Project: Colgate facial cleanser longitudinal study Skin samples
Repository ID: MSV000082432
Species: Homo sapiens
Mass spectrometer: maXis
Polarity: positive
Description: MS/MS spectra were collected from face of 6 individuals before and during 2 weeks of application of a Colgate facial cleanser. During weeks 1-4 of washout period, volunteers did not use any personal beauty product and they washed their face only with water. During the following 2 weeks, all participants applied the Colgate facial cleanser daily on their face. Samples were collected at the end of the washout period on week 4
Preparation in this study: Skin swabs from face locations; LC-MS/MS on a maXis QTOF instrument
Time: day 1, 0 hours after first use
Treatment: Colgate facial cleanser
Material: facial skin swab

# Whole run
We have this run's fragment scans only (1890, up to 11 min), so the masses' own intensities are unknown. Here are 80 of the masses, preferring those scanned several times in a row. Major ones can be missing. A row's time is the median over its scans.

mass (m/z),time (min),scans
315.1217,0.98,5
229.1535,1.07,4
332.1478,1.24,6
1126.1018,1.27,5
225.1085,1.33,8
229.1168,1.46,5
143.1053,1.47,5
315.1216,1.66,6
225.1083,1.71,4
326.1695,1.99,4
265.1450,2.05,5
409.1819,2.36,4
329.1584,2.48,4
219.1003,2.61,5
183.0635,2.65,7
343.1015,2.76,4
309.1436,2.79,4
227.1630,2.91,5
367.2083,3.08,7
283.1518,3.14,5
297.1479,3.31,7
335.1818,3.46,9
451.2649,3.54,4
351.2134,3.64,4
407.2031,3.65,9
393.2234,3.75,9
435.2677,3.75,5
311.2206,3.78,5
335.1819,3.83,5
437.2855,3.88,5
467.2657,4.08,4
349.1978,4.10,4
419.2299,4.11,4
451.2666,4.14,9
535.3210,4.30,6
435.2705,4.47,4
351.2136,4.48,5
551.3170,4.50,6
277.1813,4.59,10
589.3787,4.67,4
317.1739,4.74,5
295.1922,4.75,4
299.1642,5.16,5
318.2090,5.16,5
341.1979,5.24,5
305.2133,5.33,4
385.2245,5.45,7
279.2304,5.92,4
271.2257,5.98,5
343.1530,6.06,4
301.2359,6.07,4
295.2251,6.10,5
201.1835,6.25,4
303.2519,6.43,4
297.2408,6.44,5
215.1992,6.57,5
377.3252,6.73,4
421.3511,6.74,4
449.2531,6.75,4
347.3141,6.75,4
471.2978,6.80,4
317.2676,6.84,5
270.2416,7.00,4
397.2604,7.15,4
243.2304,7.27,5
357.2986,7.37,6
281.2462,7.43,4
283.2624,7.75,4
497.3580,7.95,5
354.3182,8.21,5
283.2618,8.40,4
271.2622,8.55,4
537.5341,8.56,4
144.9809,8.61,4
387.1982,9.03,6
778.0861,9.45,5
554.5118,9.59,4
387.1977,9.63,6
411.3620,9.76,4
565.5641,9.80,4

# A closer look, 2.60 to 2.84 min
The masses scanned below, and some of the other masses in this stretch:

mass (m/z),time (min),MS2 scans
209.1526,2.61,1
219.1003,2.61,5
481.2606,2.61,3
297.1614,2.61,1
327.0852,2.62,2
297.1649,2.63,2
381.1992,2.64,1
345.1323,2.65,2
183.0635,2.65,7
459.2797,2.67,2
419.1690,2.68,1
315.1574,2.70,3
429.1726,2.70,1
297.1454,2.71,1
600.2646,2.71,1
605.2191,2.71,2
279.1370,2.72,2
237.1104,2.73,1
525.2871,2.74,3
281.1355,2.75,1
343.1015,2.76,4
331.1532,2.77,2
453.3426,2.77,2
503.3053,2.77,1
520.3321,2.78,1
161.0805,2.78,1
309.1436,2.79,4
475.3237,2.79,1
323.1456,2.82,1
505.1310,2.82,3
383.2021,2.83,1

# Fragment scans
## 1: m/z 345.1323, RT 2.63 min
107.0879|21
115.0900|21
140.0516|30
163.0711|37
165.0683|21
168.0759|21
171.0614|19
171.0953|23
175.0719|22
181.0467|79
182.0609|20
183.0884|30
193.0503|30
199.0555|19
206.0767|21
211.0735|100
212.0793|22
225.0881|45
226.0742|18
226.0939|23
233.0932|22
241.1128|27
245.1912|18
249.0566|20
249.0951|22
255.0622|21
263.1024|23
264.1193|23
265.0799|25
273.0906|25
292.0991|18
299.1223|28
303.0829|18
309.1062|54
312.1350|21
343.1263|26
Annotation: Ion formula C19H21O6+; adduct and structure open. A better scan would help confirm this. Some main peaks are unassigned, so the spectrum may be mixed.

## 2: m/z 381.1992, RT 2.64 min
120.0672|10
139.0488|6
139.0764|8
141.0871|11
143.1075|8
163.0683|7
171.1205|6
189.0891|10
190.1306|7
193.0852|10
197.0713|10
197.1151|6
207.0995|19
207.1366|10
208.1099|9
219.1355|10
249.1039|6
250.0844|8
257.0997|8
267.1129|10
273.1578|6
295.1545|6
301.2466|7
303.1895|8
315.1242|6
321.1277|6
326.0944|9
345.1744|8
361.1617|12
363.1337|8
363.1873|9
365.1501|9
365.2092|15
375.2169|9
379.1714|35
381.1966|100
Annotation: Mass differences fit H2O to 363.1873. Low-mass fragments fit 143.1075 C8H15O2+.

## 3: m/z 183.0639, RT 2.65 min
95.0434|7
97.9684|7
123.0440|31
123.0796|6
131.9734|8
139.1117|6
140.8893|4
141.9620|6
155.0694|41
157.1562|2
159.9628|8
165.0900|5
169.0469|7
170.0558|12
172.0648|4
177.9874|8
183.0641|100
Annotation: Ion C9H11O4+, likely [M+H]+ of C9H10O4; structure open. Estimated probability 0.88.
Possible structures for C9H10O4 [M+H]+ (probability): Syringaldehyde, COc1cc(C=O)cc(OC)c1O: 0.22; COC1=C(OC)C2OC2(C=O)C=C1: 0.06; none of these: 0.72
Peak assignments: m/z 183.0641 C9H11O4+ (precursor); m/z 155.0694 C8H11O3+ (loss of CO); m/z 123.0440 C7H7O2+ (loss of C2H4O2)

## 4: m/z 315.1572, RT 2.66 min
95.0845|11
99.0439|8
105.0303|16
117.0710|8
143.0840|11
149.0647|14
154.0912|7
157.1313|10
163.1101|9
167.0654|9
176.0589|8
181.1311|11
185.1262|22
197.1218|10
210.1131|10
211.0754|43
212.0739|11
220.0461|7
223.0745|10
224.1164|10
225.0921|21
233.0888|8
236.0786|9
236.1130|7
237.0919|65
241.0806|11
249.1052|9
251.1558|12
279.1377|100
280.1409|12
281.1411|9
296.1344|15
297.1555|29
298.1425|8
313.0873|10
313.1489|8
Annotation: Ion C19H23O4+, likely [M+H]+ of C19H22O4; structure open. Estimated probability 0.80.
Peak assignments: m/z 279.1377 C19H19O2+ (loss of 2 H2O); m/z 237.0919 C16H13O2+; m/z 225.0921 C15H13O2+ (loss of C4H10O2); m/z 211.0754 C14H11O2+ (loss of C5H12O2); m/z 163.1101 C11H15O+ (loss of C8H8O3); m/z 143.0840 C11H11+ (loss of C8H12O4); m/z 99.0439 C5H7O2+; m/z 95.0845 C7H11+

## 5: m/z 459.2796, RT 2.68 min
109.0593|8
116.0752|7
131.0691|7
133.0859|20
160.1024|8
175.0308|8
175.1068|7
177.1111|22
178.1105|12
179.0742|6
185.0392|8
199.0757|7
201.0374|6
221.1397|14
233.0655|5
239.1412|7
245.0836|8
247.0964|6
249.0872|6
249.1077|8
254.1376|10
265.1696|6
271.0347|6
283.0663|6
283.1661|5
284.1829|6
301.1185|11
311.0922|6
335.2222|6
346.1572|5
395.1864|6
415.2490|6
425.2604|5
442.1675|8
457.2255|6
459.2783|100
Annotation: Ion formula C20H43O11+; adduct and structure open. A better scan would help confirm this.

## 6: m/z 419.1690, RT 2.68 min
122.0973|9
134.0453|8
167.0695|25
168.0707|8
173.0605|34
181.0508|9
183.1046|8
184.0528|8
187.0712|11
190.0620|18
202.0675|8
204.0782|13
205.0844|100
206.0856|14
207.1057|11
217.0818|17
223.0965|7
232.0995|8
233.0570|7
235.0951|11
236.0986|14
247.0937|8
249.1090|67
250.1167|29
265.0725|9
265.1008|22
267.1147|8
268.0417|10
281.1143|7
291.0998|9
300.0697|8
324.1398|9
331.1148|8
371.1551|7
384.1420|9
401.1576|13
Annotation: Tentatively syringaresinol, COc1cc(C2OCC3C(c4cc(OC)c(O)c(OC)c4)OCC23)cc(OC)c1O (C22H26O8, [M+H]+). Estimated probability 0.57. Class: Furanoid lignans.
Possible structures for C22H26O8 [M+H]+ (probability): syringaresinol, COc1cc(C2OCC3C(c4cc(OC)c(O)c(OC)c4)OCC23)cc(OC)c1O: 0.57; none of these: 0.43
Peak assignments: m/z 401.1576 C22H25O7+ (loss of H2O); m/z 331.1148 C18H19O6+ (loss of C4H8O2); m/z 291.0998 C19H15O3+; m/z 281.1143 C18H17O3+ (loss of C4H10O5); m/z 267.1147 C21H15+; m/z 247.0937 C14H15O4+ (loss of C8H12O4); m/z 235.0951 C13H15O4+ (loss of C9H12O4); m/z 223.0965 C12H15O4+ (loss of C10H12O4); m/z 205.0844 C12H13O3+; m/z 173.0605 C11H9O2+; m/z 167.0695 C9H11O3+

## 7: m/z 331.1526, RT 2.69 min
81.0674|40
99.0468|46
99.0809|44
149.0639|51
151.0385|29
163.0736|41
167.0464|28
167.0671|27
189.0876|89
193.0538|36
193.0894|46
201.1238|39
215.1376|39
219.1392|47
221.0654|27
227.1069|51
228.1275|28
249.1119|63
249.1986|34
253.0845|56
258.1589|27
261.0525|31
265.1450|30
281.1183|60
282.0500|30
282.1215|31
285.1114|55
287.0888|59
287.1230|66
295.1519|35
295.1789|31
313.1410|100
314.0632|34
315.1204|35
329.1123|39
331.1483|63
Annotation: Mass differences fit H2O to 313.1410, C2H6O to 285.1114. Low-mass fragments fit 99.0809 C6H11O+.

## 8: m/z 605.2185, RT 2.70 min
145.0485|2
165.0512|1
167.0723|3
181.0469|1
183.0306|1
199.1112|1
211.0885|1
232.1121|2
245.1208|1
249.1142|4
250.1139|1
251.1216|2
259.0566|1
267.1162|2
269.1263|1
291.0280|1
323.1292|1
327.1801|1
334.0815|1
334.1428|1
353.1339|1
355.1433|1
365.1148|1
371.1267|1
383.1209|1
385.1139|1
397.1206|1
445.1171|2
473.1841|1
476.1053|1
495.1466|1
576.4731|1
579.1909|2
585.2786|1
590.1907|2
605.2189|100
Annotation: Best ion formula, uncertain: C28H38NaO13+. A better scan would help confirm this.

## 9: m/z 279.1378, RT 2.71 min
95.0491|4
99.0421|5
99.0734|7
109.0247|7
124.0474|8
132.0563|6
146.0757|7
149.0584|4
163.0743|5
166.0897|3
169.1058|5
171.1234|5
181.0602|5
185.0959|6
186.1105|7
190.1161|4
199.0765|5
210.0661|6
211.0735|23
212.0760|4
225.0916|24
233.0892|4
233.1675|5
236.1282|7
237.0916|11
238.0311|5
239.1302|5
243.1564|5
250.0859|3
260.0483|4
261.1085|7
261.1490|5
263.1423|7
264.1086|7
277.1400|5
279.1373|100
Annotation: Best ion formula, uncertain: C19H19O2+.

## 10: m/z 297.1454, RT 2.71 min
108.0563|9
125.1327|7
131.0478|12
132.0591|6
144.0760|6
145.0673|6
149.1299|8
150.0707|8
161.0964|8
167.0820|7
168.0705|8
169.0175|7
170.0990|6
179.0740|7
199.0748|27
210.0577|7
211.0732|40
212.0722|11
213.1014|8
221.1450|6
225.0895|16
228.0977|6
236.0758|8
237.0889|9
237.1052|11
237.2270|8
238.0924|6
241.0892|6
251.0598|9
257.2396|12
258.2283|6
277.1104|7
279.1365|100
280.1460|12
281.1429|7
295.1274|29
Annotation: Comes out with scan 4, and together they fit one molecule, C19H22O4, as [M+H]+ there and [M+H-H2O]+ here. That would make the ion C19H21O3+.
Possible structures for C19H20O3 [M+H]+ (probability): Cryptotanshinone, CC1COC2=C1C(=O)C(=O)c1c2ccc2c1CCCC2(C)C: 0.15; CC1CC2=C(O1)c1ccc3c(c1C(=O)C2=O)CCCC3(C)C: 0.04; COc1ccc2c(OC)c3c4c(c2c1)CCCC4(C)C(=O)C3: 0.03; none of these: 0.78
Peak assignments: m/z 279.1365 C19H19O2+ (loss of H2O); m/z 237.0889 C16H13O2+ (loss of C3H8O); m/z 225.0895 C15H13O2+ (loss of C4H8O); m/z 211.0732 C14H11O2+ (loss of C5H10O); m/z 199.0748 C13H11O2+ (loss of C6H10O); m/z 161.0964 C11H13O+ (loss of C8H8O2); m/z 131.0478 C9H7O+ (loss of C10H14O2)

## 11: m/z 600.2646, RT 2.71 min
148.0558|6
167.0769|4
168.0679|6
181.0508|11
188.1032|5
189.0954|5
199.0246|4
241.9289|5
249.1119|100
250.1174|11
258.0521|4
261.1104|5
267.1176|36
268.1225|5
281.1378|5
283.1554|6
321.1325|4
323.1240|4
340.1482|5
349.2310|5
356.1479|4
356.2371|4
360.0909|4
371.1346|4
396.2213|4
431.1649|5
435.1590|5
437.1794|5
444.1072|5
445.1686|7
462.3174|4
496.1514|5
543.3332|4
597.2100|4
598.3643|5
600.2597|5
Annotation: [M+NH4]+ of C28H38O13; probably Lyoniresinol 9'-glucoside, COc1cc(C2c3c(cc(OC)c(O)c3OC)CC(CO)C2COC2OC(CO)C(O)C(O)C2O)cc(OC)c1O or a near isomer. Estimated probability 0.77.
Peak assignments: m/z 600.2597 C28H42NO13+ (precursor); m/z 445.1686 C20H29O11+ (loss of C8H13NO2); m/z 437.1794 C22H29O9+ (loss of C6H13NO4); m/z 396.2213 C17H34NO9+; m/z 371.1346 C17H23O9+; m/z 321.1325 C17H21O6+; m/z 281.1378 C15H21O5+; m/z 267.1176 C21H15+; m/z 261.1104 C15H17O4+; m/z 249.1119 C14H17O4+

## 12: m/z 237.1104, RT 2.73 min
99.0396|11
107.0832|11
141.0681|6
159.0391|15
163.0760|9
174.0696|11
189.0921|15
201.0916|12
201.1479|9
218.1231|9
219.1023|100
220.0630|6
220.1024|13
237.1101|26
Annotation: Ion C13H17O4+, likely [M+H]+ of C13H16O4; structure open. A better scan would help confirm this. Estimated probability 0.92.
Possible structures for C13H16O4 [M+H]+ (probability): COc1cc(C2OCC3COCC32)ccc1O: 0.31; COc1cc(C23COCC2COC3)ccc1O: 0.13; none of these: 0.56
Peak assignments: m/z 237.1101 C13H17O4+ (precursor); m/z 219.1023 C13H15O3+ (loss of H2O); m/z 201.0916 C13H13O2+ (loss of 2 H2O); m/z 163.0760 C10H11O2+ (loss of C3H6O2); m/z 141.0681 C11H9+

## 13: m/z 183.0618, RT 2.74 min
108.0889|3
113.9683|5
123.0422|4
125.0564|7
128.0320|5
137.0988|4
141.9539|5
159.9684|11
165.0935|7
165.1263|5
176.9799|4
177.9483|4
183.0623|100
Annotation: Reads as inorganic or metal-containing ion. A better scan would help confirm this. Estimated probability 0.77.

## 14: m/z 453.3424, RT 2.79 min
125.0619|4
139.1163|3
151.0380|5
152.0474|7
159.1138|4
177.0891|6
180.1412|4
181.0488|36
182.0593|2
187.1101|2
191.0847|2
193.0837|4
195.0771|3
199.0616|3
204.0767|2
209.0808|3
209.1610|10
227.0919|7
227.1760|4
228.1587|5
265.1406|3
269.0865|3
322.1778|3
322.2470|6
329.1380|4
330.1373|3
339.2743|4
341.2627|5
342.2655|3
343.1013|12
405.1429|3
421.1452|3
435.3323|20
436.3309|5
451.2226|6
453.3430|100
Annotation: Tentatively O=C1CCCCCNC(=O)CCCCCNC(=O)CCCCCNC(=O)CCCCCN1 (C24H44N4O4, [M+H]+). A better scan would help confirm this. Estimated probability 0.58.
Possible structures for C24H44N4O4 [M+H]+ (probability): O=C1CCCCCNC(=O)CCCCCNC(=O)CCCCCNC(=O)CCCCCN1: 0.58; none of these: 0.42
Peak assignments: m/z 453.3430 C24H45N4O4+ (precursor); m/z 435.3323 C24H43N4O3+ (loss of H2O); m/z 339.2743 C18H35N4O2+ (loss of C6H10O2); m/z 322.2470 C18H32N3O2+ (loss of C6H13NO2); m/z 228.1587 C12H22NO3+; m/z 227.1760 C12H23N2O2+; m/z 209.1610 C7H21N4O3+; m/z 204.0767 C10H10N3O2+; m/z 195.0771 C9H11N2O3+; m/z 191.0847 C15H11+; m/z 187.1101 C13H15O+; m/z 182.0593 C12H8NO+; m/z 151.0380 C8H7O3+

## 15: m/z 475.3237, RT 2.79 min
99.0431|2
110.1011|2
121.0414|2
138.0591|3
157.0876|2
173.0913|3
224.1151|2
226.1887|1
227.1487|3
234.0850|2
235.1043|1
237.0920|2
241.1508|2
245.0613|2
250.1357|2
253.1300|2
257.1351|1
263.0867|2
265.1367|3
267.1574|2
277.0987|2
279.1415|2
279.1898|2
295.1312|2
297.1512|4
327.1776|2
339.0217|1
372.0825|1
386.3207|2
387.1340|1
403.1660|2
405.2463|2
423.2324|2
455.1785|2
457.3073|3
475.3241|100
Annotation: Comes out with scan 14, and the two masses fit one molecule, C24H44N4O4, as [M+H]+ there and [M+Na]+ here. So this ion is probably C24H44N4NaO4+.
Peak assignments: m/z 475.3241 C24H44N4NaO4+ (precursor); m/z 405.2463 C19H34N4NaO4+ (loss of C5H10); m/z 297.1512 C11H22N4NaO4+ (loss of C13H22); m/z 279.1415 C11H20N4NaO3+ (loss of C13H24O); m/z 257.1351 C12H18N4NaO+; m/z 241.1508 C10H22N2NaO3+; m/z 237.0920 C16H13O2+; m/z 235.1043 C10H16N2NaO3+; m/z 226.1887 C10H25N3NaO+; m/z 173.0913 C7H13N2O3+; m/z 99.0431 C5H7O2+

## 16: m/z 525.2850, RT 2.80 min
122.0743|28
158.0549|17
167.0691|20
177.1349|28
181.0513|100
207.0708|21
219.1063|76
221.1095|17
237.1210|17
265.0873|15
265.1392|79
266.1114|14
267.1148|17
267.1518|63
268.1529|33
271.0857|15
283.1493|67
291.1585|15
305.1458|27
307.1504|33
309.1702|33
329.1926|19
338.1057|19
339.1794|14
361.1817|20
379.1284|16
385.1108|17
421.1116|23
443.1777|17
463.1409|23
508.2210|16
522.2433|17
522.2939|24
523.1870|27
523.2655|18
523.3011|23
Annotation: Ion formula C22H46NaO12+; adduct and structure open. Another ion of the same compound would help confirm this. Some main peaks are unassigned, so the spectrum may be mixed.

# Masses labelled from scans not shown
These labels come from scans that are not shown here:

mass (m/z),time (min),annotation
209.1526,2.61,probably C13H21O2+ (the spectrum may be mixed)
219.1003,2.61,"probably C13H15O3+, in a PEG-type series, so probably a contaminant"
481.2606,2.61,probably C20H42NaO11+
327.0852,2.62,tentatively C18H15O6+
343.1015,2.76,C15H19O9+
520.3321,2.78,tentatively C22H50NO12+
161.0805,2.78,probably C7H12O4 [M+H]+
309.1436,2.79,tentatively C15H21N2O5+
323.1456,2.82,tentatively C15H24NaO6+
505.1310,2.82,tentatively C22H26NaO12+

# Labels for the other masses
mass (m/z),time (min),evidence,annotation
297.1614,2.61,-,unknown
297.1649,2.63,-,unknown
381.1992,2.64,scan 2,unknown
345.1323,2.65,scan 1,probably C19H21O6+ (the spectrum may be mixed)
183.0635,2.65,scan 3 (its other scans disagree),probably C9H10O4 [M+H]+
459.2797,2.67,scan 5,"probably C20H43O11+, in a PEG-type series, so probably a contaminant"
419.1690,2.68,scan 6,"tentatively syringaresinol, C22H26O8 [M+H]+"
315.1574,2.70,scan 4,probably C19H22O4 [M+H]+
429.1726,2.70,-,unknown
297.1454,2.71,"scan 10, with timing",probably [M+H-H2O]+ of the molecule that gives 315.1574 (C19H22O4)
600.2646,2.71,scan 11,"likely Lyoniresinol 9'-glucoside or an isomer, C28H38O13 [M+NH4]+"
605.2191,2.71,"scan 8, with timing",probably [M+Na]+ of the molecule that gives 600.2646 (likely Lyoniresinol 9'-glucoside or an isomer)
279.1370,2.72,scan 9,tentatively C19H19O2+
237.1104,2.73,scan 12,probably C13H16O4 [M+H]+
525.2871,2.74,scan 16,probably C22H46NaO12+ (the spectrum may be mixed)
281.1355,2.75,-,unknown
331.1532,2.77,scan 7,unknown
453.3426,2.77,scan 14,"tentatively O=C1CCCCCNC(=O)CCCCCNC(=O)CCCCCNC(=O)CCCCCN1, C24H44N4O4 [M+H]+, usually a lab contaminant"
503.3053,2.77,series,"probably an ethoxylated polymer, one of a series with steps of C2H4O"
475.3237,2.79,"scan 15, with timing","probably [M+Na]+ of the molecule that gives 453.3426 (tentatively O=C1CCCCCNC(=O)CCCCCNC(=O)CCCCCNC(=O)CCCCCN1), usually a lab contaminant"
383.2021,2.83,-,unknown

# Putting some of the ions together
- At 2.70 min, 2 masses probably come from one molecule, C19H22O4: 315.1574 [M+H]+ and 297.1454 [M+H-H2O]+.
- At 2.71 min, 2 masses probably come from one molecule, likely Lyoniresinol 9'-glucoside or an isomer (C28H38O13): 600.2646 [M+NH4]+ and 605.2191 [M+Na]+.
- At 2.77 min, 2 masses probably come from one molecule, tentatively O=C1CCCCCNC(=O)CCCCCNC(=O)CCCCCNC(=O)CCCCCN1 (C24H44N4O4), usually a lab contaminant: 453.3426 [M+H]+ and 475.3237 [M+Na]+.